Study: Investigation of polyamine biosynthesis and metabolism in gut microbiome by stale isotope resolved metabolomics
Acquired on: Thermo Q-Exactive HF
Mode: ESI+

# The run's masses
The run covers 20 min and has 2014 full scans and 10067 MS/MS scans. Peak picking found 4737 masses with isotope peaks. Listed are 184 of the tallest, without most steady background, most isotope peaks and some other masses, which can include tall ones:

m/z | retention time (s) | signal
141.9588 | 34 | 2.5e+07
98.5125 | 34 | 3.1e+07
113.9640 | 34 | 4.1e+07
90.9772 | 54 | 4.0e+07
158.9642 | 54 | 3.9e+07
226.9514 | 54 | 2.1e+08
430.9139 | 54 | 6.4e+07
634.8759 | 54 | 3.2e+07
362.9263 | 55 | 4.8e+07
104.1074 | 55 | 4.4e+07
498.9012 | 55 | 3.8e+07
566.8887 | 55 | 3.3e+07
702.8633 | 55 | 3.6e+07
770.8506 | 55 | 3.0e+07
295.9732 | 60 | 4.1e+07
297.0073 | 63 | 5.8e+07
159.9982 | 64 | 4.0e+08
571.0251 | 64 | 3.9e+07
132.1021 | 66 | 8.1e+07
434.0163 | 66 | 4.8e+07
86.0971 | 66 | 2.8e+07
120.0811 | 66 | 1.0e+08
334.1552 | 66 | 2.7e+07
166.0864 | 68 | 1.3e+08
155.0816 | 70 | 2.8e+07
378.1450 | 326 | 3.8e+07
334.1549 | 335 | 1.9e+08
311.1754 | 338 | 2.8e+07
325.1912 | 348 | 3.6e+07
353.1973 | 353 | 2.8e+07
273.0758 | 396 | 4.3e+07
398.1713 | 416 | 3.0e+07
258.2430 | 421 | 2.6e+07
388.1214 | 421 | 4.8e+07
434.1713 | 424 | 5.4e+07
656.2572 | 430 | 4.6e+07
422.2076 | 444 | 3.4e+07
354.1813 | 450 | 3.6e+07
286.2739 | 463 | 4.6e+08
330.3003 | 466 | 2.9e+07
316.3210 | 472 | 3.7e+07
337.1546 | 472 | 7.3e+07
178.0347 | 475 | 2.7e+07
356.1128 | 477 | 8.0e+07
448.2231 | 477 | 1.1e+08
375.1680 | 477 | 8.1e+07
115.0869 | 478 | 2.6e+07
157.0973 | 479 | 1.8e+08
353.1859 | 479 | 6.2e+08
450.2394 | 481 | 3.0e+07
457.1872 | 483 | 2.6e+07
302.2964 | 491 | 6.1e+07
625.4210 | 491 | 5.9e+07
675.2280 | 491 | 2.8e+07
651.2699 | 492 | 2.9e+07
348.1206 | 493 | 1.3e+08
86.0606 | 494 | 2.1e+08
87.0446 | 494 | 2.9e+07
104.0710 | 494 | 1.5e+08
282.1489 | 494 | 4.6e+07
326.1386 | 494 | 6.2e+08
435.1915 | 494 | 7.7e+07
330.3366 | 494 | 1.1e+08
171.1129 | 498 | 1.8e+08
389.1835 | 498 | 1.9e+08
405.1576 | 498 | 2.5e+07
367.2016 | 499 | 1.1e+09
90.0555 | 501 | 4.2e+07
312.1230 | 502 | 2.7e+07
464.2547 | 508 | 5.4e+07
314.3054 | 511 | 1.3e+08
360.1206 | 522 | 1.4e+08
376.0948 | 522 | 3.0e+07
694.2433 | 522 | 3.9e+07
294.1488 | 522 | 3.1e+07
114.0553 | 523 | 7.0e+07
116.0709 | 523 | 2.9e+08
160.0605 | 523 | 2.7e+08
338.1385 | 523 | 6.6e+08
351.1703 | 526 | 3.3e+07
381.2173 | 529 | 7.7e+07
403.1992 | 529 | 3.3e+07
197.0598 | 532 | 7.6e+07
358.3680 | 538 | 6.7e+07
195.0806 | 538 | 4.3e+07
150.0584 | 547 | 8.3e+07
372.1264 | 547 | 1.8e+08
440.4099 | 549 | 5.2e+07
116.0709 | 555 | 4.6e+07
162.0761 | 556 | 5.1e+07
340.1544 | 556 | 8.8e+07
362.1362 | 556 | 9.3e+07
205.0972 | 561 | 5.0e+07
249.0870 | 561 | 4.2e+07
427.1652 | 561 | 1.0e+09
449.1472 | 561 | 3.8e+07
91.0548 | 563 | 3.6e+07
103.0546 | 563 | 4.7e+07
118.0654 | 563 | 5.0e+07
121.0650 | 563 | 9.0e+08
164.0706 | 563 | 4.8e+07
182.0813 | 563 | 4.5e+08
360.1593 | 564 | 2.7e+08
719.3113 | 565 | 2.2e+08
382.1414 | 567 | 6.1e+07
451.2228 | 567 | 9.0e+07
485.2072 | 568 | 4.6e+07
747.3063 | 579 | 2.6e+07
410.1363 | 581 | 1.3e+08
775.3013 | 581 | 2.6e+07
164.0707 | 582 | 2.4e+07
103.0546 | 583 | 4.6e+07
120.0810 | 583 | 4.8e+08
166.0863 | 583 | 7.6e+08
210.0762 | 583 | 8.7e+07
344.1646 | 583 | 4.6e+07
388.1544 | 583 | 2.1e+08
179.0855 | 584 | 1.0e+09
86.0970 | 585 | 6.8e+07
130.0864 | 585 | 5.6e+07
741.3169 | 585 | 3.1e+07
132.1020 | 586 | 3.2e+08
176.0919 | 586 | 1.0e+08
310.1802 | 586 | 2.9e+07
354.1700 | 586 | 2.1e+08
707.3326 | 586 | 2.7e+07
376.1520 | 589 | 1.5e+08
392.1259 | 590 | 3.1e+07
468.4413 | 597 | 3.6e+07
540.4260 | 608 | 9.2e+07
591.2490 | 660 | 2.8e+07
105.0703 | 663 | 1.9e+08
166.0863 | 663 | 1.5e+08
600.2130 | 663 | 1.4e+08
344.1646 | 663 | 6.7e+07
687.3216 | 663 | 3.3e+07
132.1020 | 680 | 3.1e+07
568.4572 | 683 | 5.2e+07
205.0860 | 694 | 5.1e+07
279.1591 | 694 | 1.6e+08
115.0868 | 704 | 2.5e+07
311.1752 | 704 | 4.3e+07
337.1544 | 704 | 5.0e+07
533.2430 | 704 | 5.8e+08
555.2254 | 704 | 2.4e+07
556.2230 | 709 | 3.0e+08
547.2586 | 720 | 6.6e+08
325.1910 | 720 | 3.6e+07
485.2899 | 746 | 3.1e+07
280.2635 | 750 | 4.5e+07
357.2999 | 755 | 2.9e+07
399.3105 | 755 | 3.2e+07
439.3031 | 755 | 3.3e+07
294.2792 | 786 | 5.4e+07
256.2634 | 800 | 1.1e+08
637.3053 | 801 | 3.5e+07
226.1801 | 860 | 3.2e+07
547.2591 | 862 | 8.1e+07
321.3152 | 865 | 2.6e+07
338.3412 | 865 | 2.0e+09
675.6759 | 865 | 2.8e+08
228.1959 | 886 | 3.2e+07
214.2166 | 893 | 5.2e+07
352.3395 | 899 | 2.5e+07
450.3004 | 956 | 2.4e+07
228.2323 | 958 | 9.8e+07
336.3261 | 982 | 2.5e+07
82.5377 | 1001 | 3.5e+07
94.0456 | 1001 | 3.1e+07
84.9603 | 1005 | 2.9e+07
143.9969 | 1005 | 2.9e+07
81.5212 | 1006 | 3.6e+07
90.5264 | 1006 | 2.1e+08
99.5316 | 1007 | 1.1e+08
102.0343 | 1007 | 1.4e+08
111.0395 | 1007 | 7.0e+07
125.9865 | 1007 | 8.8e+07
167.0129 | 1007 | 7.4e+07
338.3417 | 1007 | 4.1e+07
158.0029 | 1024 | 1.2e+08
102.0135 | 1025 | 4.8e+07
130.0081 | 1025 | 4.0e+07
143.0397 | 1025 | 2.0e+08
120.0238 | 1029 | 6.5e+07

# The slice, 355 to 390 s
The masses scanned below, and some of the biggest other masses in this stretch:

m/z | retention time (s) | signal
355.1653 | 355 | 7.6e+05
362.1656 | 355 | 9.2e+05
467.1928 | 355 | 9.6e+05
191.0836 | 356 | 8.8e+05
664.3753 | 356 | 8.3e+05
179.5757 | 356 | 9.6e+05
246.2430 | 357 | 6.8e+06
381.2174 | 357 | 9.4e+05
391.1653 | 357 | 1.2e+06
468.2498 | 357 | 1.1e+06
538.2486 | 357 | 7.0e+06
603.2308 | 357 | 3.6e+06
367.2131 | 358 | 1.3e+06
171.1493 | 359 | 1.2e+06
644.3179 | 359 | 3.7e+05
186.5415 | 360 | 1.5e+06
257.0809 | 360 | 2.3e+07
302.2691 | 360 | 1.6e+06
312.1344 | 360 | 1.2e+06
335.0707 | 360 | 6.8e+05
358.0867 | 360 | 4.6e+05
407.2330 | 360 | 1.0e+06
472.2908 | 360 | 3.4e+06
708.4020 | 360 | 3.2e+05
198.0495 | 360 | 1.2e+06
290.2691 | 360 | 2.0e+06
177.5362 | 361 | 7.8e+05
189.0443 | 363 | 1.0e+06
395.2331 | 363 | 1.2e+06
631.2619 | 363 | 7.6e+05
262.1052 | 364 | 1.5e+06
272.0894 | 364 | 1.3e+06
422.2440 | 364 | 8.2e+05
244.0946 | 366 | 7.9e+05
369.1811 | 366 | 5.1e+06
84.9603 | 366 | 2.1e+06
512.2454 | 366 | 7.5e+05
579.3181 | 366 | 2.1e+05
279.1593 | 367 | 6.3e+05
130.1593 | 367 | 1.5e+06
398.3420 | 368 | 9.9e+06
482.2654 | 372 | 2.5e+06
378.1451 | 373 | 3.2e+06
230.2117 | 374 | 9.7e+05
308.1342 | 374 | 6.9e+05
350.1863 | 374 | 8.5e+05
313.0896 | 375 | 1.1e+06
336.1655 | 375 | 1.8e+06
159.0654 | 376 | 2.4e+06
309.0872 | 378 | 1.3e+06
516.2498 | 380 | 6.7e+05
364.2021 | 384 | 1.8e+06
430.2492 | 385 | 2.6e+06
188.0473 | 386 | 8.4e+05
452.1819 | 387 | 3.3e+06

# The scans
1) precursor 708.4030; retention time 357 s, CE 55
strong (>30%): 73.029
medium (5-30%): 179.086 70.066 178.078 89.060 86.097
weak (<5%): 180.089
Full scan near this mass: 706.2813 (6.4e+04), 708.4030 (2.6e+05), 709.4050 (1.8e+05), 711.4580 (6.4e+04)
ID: C41H51FN7O3+ fits the precursor's mass; [M+H]+ of C41H50FN7O3. Structure not assigned.
Peak assignments: 179.086: C14H11+; 178.078: C9H9FN3+; 86.097: C5H12N+; 73.029: C3H5O2+; 70.066: C4H8N+

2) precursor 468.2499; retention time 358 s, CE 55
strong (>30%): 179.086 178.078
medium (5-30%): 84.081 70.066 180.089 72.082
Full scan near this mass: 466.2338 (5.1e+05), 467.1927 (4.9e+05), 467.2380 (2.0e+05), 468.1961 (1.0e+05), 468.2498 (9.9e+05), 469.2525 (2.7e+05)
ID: Ion formula C26H34N3O5+; adduct and structure open. (p = 0.96).
Peak assignments: 179.086: C14H11+; 178.078: C14H10+•; 84.081: C5H10N+; 72.082: C4H10N+; 70.066: C4H8N+

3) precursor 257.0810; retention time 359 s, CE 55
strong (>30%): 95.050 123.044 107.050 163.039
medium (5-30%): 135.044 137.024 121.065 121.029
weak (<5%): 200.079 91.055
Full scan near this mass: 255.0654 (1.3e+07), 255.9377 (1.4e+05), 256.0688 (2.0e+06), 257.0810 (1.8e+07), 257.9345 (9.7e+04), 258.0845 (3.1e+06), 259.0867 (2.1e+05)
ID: Dihydrodaidzein, C15H12O4, [M+H]+, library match (level 2). SMILES O=C1c2ccc(O)cc2OCC1c1ccc(O)cc1.
Peak assignments: 163.039: C9H7O3+ (piece *C1COc2cc(O)ccc2C1=O); 137.024: C7H5O3+; 135.044: C8H7O2+; 123.044: C7H7O2+; 121.065: C8H9O+; 121.029: C7H5O2+; 107.050: C7H7O+; 95.050: C6H7O+ (piece *c1ccc(O)cc1); 91.055: C7H7+ benzyl/tropylium

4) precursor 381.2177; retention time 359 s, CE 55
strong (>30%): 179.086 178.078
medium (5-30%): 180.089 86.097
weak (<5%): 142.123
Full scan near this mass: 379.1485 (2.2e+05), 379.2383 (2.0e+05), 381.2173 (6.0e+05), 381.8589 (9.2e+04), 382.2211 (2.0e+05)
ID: Ion C23H29N2O3+, likely [M+H]+ of C23H28N2O3; structure open. (p = 0.92). Class: Fluorenes.
Peak assignments: 179.086: C14H11+; 178.078: C14H10+•; 142.123: C8H16NO+; 86.097: C5H12N+
Structure candidates for C23H28N2O3 [M+H]+, most likely first: CCC(=O)NCCCCCNC(=O)OCC1c2ccccc2-c2ccccc21 (in silico): 0.21; not listed: 0.79

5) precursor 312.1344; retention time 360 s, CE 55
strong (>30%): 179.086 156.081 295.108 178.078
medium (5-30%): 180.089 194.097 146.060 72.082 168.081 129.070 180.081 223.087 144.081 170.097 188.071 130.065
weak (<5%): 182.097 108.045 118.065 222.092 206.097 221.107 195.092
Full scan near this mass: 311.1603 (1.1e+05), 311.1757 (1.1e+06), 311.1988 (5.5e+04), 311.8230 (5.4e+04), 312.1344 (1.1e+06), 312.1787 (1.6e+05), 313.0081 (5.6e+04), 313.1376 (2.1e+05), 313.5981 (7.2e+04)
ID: Tentative composition C17H18N3O3+. (p = 0.63).
Peak assignments: 295.108: C17H15N2O3+ (NH3 lost); 223.087: C14H11N2O+ (C3H7NO2 lost); 222.092: C15H12NO+ (C2H6N2O2 lost); 206.097: C15H12N+; 195.092: C13H11N2+; 194.097: C14H12N+; 188.071: C11H10NO2+; 182.097: C13H12N+; 179.086: C14H11+; 178.078: C14H10+•; 170.097: C12H12N+; 168.081: C12H10N+; 156.081: C11H10N+; 146.060: C9H8NO+; 144.081: C10H10N+; 130.065: C9H8N+; 129.070: C10H9+; 118.065: C8H8N+; 108.045: C6H6NO+; 72.082: C4H10N+

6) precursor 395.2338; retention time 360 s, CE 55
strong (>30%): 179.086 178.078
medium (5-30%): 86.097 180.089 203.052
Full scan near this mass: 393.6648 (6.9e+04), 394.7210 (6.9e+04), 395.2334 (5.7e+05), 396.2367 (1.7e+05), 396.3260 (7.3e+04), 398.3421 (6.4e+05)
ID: Ion formula C24H31N2O3+; adduct and structure open. (p = 0.94). Class: Fluorenes.
Peak assignments: 179.086: C14H11+; 178.078: C14H10+•; 86.097: C5H12N+

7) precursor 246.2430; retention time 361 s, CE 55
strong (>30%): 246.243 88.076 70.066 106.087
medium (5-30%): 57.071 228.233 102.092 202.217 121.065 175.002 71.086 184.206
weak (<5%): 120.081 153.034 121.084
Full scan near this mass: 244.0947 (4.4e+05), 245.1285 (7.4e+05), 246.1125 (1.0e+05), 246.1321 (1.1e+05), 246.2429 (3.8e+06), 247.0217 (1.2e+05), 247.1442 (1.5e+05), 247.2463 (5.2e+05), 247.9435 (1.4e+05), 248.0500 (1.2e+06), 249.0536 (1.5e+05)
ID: Ion formula C14H32NO2+; adduct and structure open. (p = 1.00).
Peak assignments: 246.243: C14H32NO2+ precursor; 228.233: C14H30NO+ (H2O lost); 202.217: C12H28NO+ (C2H4O lost); 184.206: C12H26N+ (C2H6O2 lost); 71.086: C5H11+; 57.071: C4H9+

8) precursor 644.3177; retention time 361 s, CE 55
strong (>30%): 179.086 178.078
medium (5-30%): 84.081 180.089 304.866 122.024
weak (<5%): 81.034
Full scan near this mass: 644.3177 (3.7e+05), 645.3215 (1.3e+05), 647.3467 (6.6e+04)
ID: Fragments with one fitting formula: 84.081 C5H10N+.

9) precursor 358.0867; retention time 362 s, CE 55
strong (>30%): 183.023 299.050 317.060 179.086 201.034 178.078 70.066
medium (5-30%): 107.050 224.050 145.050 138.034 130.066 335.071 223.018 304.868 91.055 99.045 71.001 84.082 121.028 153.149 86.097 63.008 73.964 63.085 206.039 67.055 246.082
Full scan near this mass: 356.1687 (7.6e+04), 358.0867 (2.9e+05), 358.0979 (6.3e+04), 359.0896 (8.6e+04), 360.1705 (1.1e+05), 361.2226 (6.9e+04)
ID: Fragments with one fitting formula: 130.066 C9H8N+, 107.050 C7H7O+, 99.045 C5H7O2+, 91.055 C7H7+, 86.097 C5H12N+, 84.082 C5H10N+, 70.066 C4H8N+. Often a marker: 130.066 (indole methylene), 91.055 (benzyl or tropylium), 70.066 (proline immonium); isomers are possible. Tentative formulas, best first: C17H16N3O4S+ 0.10.

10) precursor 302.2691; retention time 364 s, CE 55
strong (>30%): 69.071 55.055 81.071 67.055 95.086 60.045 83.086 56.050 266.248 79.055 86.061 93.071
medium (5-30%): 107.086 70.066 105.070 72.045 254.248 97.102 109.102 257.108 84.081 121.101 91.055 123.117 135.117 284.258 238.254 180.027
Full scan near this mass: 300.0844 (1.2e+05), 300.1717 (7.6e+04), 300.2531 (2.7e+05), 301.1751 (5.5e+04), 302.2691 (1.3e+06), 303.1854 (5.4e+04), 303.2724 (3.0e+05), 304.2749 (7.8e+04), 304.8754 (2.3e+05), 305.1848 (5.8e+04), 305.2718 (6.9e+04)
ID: Level 3: related to SPB 17:1;O2, with +O (+15.9949 Da). So [M+H]+ of C17H35NO3. The link is tentative.
Peak assignments: 238.254: C16H32N+ (CH2O2 + H2O lost); 135.117: C10H15+; 123.117: C9H15+; 121.101: C9H13+; 109.102: C8H13+; 107.086: C8H11+; 97.102: C7H13+; 95.086: C7H11+; 93.071: C7H9+; 91.055: C7H7+; 86.061: C4H8NO+; 84.081: C5H10N+; 83.086: C6H11+; 81.071: C6H9+; 79.055: C6H7+; 72.045: C3H6NO+; 70.066: C4H8N+; 69.071: C5H9+; 67.055: C5H7+; 60.045: C2H6NO+; 56.050: C3H6N+; 55.055: C4H7+

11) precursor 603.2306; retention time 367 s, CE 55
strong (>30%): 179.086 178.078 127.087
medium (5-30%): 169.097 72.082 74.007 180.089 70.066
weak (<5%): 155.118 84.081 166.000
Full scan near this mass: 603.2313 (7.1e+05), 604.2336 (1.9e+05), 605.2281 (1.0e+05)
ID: Fragments with one fitting formula: 127.087 C6H11N2O+, 72.082 C4H10N+, 70.066 C4H8N+. Tentative formulas, best first: C28H35N4O11+ 0.08.

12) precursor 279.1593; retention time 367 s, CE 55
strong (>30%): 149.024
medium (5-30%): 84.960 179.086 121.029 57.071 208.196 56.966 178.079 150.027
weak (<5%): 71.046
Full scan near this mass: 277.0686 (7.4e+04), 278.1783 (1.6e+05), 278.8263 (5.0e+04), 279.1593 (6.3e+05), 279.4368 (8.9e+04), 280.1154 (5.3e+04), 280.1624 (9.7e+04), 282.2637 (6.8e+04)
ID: Ion C16H23O4+, likely [M+H]+ of C16H22O4; structure open. (p = 0.84). Class: Benzene and substituted derivatives.
Peak assignments: 179.086: C14H11+; 149.024: C8H5O3+; 121.029: C7H5O2+; 57.071: C4H9+
Structure candidates for C16H22O4 [M+H]+, most likely first: Dibutyl phthalate, CCCCOC(=O)c1ccccc1C(=O)OCCCC: 0.39; Diisobutyl phthalate, CC(C)COC(=O)c1ccccc1C(=O)OCC(C)C: 0.16; Butyl isobutyl phthalate, CCCCOC(=O)c1ccccc1C(=O)OCC(C)C: 0.04; Octyl hydrogen phthalate, CCCCCCCCOC(=O)c1ccccc1C(=O)O: 0.04; 2-Methyl butyl propyl phthalate, CCCOC(=O)c1ccccc1C(=O)OCC(C)CC: 0.04; not listed: 0.33

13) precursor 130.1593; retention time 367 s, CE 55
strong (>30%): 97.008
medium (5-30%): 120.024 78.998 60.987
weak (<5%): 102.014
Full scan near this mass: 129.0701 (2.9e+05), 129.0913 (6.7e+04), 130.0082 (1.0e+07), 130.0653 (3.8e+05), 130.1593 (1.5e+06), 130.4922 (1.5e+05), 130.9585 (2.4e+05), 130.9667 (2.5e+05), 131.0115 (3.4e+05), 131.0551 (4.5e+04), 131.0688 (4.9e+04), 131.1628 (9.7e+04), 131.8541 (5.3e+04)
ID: Tentative composition C8H20N+. Some main peaks are unassigned, so the spectrum may be mixed. The spectrum may be mixed.

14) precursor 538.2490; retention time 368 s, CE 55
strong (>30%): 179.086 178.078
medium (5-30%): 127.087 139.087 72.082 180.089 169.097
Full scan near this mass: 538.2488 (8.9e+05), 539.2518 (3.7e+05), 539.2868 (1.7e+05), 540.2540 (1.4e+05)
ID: Fragments with one fitting formula: 127.087 C6H11N2O+, 72.082 C4H10N+.

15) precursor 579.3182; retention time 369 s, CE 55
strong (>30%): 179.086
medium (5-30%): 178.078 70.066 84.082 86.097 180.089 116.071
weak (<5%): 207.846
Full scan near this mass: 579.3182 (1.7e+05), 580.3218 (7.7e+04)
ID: Ion formula C32H43N4O6+; adduct and structure open. (p = 0.93).
Peak assignments: 179.086: C14H11+; 178.078: C14H10+•; 116.071: C5H10NO2+; 86.097: C5H12N+; 84.082: C5H10N+; 70.066: C4H8N+

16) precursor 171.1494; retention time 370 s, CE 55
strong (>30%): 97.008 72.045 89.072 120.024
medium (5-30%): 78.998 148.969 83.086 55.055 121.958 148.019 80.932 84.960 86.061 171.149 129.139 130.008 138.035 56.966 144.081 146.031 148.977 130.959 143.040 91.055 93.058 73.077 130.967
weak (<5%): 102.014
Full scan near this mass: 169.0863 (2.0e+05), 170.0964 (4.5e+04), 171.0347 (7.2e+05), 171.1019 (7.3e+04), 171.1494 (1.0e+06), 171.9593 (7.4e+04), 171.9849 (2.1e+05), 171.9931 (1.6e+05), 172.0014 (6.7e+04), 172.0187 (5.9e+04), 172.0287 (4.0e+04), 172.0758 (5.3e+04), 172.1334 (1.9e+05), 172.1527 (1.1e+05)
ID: Ion C9H19N2O+, likely [M+H]+ of C9H18N2O; structure open. Some main peaks are unassigned, so the spectrum may be mixed.

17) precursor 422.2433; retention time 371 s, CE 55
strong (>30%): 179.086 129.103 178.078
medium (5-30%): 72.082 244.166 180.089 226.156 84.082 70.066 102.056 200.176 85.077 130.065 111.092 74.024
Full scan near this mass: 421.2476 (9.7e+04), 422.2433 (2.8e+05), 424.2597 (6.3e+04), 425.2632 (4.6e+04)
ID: Fragments with one fitting formula: 130.065 C9H8N+, 129.103 C6H13N2O+, 111.092 C6H11N2+, 102.056 C4H8NO2+, 85.077 C4H9N2+, 84.082 C5H10N+, 74.024 C2H4NO2+, 72.082 C4H10N+, 70.066 C4H8N+. Tentative formulas, best first: C25H32N3O3+ 0.09.

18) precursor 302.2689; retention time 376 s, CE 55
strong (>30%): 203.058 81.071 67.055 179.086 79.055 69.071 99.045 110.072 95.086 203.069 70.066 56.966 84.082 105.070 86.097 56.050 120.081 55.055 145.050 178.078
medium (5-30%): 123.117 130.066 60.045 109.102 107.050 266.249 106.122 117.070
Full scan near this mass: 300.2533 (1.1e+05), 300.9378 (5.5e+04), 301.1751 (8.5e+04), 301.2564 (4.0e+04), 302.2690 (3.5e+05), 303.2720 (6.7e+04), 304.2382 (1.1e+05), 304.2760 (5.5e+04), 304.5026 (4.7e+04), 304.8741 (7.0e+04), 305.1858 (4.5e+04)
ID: Tentative composition C17H36NO3+. (p = 0.52).
Peak assignments: 266.249: C17H32NO+ (2 H2O lost); 123.117: C9H15+; 120.081: C8H10N+; 117.070: C9H9+; 109.102: C8H13+; 107.050: C7H7O+; 105.070: C8H9+; 99.045: C5H7O2+; 95.086: C7H11+; 86.097: C5H12N+; 84.082: C5H10N+; 81.071: C6H9+; 79.055: C6H7+; 70.066: C4H8N+; 69.071: C5H9+; 67.055: C5H7+; 60.045: C2H6NO+; 56.050: C3H6N+; 55.055: C4H7+

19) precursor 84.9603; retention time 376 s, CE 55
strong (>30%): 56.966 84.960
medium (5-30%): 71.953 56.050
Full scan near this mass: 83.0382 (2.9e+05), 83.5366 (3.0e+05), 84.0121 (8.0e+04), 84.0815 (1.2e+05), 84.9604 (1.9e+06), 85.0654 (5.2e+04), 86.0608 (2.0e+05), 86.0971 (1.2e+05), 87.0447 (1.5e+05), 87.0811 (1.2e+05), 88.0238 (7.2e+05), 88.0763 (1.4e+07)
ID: Reads as inorganic or metal-containing ion. (p = 0.80)

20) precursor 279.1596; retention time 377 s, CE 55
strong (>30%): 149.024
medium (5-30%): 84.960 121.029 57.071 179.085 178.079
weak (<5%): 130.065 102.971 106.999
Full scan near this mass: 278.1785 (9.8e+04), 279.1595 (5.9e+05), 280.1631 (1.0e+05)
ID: Tentatively Dibutyl phthalate, CCCCOC(=O)c1ccccc1C(=O)OCCCC or a related isomer (C16H22O4, [M+H]+). (p = 0.53). Class: Benzene and substituted derivatives.
Peak assignments: 179.085: C14H11+; 149.024: C8H5O3+; 121.029: C7H5O2+; 57.071: C4H9+

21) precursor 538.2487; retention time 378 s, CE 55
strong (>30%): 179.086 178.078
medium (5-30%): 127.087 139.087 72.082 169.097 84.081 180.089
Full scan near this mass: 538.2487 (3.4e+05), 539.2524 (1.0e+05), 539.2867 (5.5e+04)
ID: Fragments with one fitting formula: 139.087 C7H11N2O+, 127.087 C6H11N2O+, 84.081 C5H10N+, 72.082 C4H10N+.

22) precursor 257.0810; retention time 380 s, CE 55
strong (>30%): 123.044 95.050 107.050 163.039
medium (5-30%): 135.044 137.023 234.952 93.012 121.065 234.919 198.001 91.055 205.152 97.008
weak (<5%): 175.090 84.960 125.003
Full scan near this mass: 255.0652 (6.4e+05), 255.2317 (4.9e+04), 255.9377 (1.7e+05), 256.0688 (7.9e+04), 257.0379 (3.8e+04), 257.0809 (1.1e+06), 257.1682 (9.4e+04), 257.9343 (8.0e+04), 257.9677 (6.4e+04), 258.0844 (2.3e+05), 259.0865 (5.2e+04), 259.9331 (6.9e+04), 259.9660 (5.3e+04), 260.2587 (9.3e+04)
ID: Likely Dihydrodaidzein, O=C1c2ccc(O)cc2OCC1c1ccc(O)cc1 (C15H12O4, [M+H]+). (p = 0.83).
Peak assignments: 163.039: C9H7O3+ (piece *C1COc2cc(O)ccc2C1=O); 137.023: C7H5O3+; 135.044: C8H7O2+; 123.044: C7H7O2+; 121.065: C8H9O+; 107.050: C7H7O+; 95.050: C6H7O+ (piece *c1ccc(O)cc1); 91.055: C7H7+ benzyl/tropylium
Structure candidates for C15H12O4 [M+H]+, most likely first: Dihydrodaidzein, O=C1c2ccc(O)cc2OCC1c1ccc(O)cc1: 0.83; 4,6-dihydroxy-2-(4-hydroxyphenyl)-2,3-dihydroinden-1-one, O=C1c2cc(O)cc(O)c2CC1c1ccc(O)cc1: 0.03; not listed: 0.14

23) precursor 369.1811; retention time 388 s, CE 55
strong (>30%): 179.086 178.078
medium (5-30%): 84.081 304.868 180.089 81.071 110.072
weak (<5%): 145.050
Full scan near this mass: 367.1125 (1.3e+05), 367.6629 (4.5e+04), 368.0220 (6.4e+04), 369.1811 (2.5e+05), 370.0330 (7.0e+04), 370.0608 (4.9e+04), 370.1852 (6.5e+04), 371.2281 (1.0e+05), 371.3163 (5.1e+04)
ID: Ion formula C21H25N2O4+; adduct and structure open. (p = 1.00). Class: Fluorenes.
Peak assignments: 179.086: C14H11+; 178.078: C14H10+•; 145.050: C6H9O4+; 84.081: C5H10N+; 81.071: C6H9+

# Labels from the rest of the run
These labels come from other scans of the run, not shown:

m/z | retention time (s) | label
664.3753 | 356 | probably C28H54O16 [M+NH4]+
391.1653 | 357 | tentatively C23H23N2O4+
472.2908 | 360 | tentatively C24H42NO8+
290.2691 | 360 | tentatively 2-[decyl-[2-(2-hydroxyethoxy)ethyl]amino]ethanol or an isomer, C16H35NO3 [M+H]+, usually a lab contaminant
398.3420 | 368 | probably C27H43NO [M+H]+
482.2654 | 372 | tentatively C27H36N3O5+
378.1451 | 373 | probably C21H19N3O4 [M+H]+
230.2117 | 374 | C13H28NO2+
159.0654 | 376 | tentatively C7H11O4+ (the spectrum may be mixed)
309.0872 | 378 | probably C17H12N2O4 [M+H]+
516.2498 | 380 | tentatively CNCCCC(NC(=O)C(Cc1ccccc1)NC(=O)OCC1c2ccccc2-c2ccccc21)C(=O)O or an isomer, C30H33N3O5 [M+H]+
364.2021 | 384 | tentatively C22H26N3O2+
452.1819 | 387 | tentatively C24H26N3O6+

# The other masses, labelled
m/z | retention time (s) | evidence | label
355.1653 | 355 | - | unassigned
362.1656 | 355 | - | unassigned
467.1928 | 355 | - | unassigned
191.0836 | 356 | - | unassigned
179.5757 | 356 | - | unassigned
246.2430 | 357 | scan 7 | C14H32NO2+
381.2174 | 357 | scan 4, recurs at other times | probably C23H28N2O3 [M+H]+ (perhaps background, or a peak's tail)
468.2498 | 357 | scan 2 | C26H34N3O5+
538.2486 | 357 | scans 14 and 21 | unassigned
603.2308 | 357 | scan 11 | unassigned
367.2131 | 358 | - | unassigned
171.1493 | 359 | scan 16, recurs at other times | probably C9H18N2O [M+H]+ (the spectrum may be mixed) (perhaps background, or a peak's tail)
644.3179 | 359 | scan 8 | unassigned
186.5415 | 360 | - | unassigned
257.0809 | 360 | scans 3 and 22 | putatively Dihydrodaidzein, C15H12O4 [M+H]+
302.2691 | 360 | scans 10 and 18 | probably C17H35NO3 [M+H]+
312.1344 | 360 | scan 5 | tentatively C17H18N3O3+
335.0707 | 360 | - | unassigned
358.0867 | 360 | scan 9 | unassigned
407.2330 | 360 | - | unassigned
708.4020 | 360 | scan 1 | probably C41H50FN7O3 [M+H]+
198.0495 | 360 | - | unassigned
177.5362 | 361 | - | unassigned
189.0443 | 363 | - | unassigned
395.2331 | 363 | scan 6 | C24H31N2O3+
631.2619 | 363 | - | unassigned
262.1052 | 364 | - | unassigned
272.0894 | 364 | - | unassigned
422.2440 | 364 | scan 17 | unassigned
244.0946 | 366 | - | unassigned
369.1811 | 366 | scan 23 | C21H25N2O4+
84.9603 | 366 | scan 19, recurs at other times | probably an inorganic or metal-containing ion (perhaps background, or a peak's tail)
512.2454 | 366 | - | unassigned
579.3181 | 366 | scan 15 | C32H43N4O6+
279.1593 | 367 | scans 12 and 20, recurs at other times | tentatively Dibutyl phthalate or an isomer, C16H22O4 [M+H]+, usually a lab contaminant (perhaps background, or a peak's tail)
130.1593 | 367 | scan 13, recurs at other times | tentatively C8H20N+ (the spectrum may be mixed) (perhaps background, or a peak's tail)
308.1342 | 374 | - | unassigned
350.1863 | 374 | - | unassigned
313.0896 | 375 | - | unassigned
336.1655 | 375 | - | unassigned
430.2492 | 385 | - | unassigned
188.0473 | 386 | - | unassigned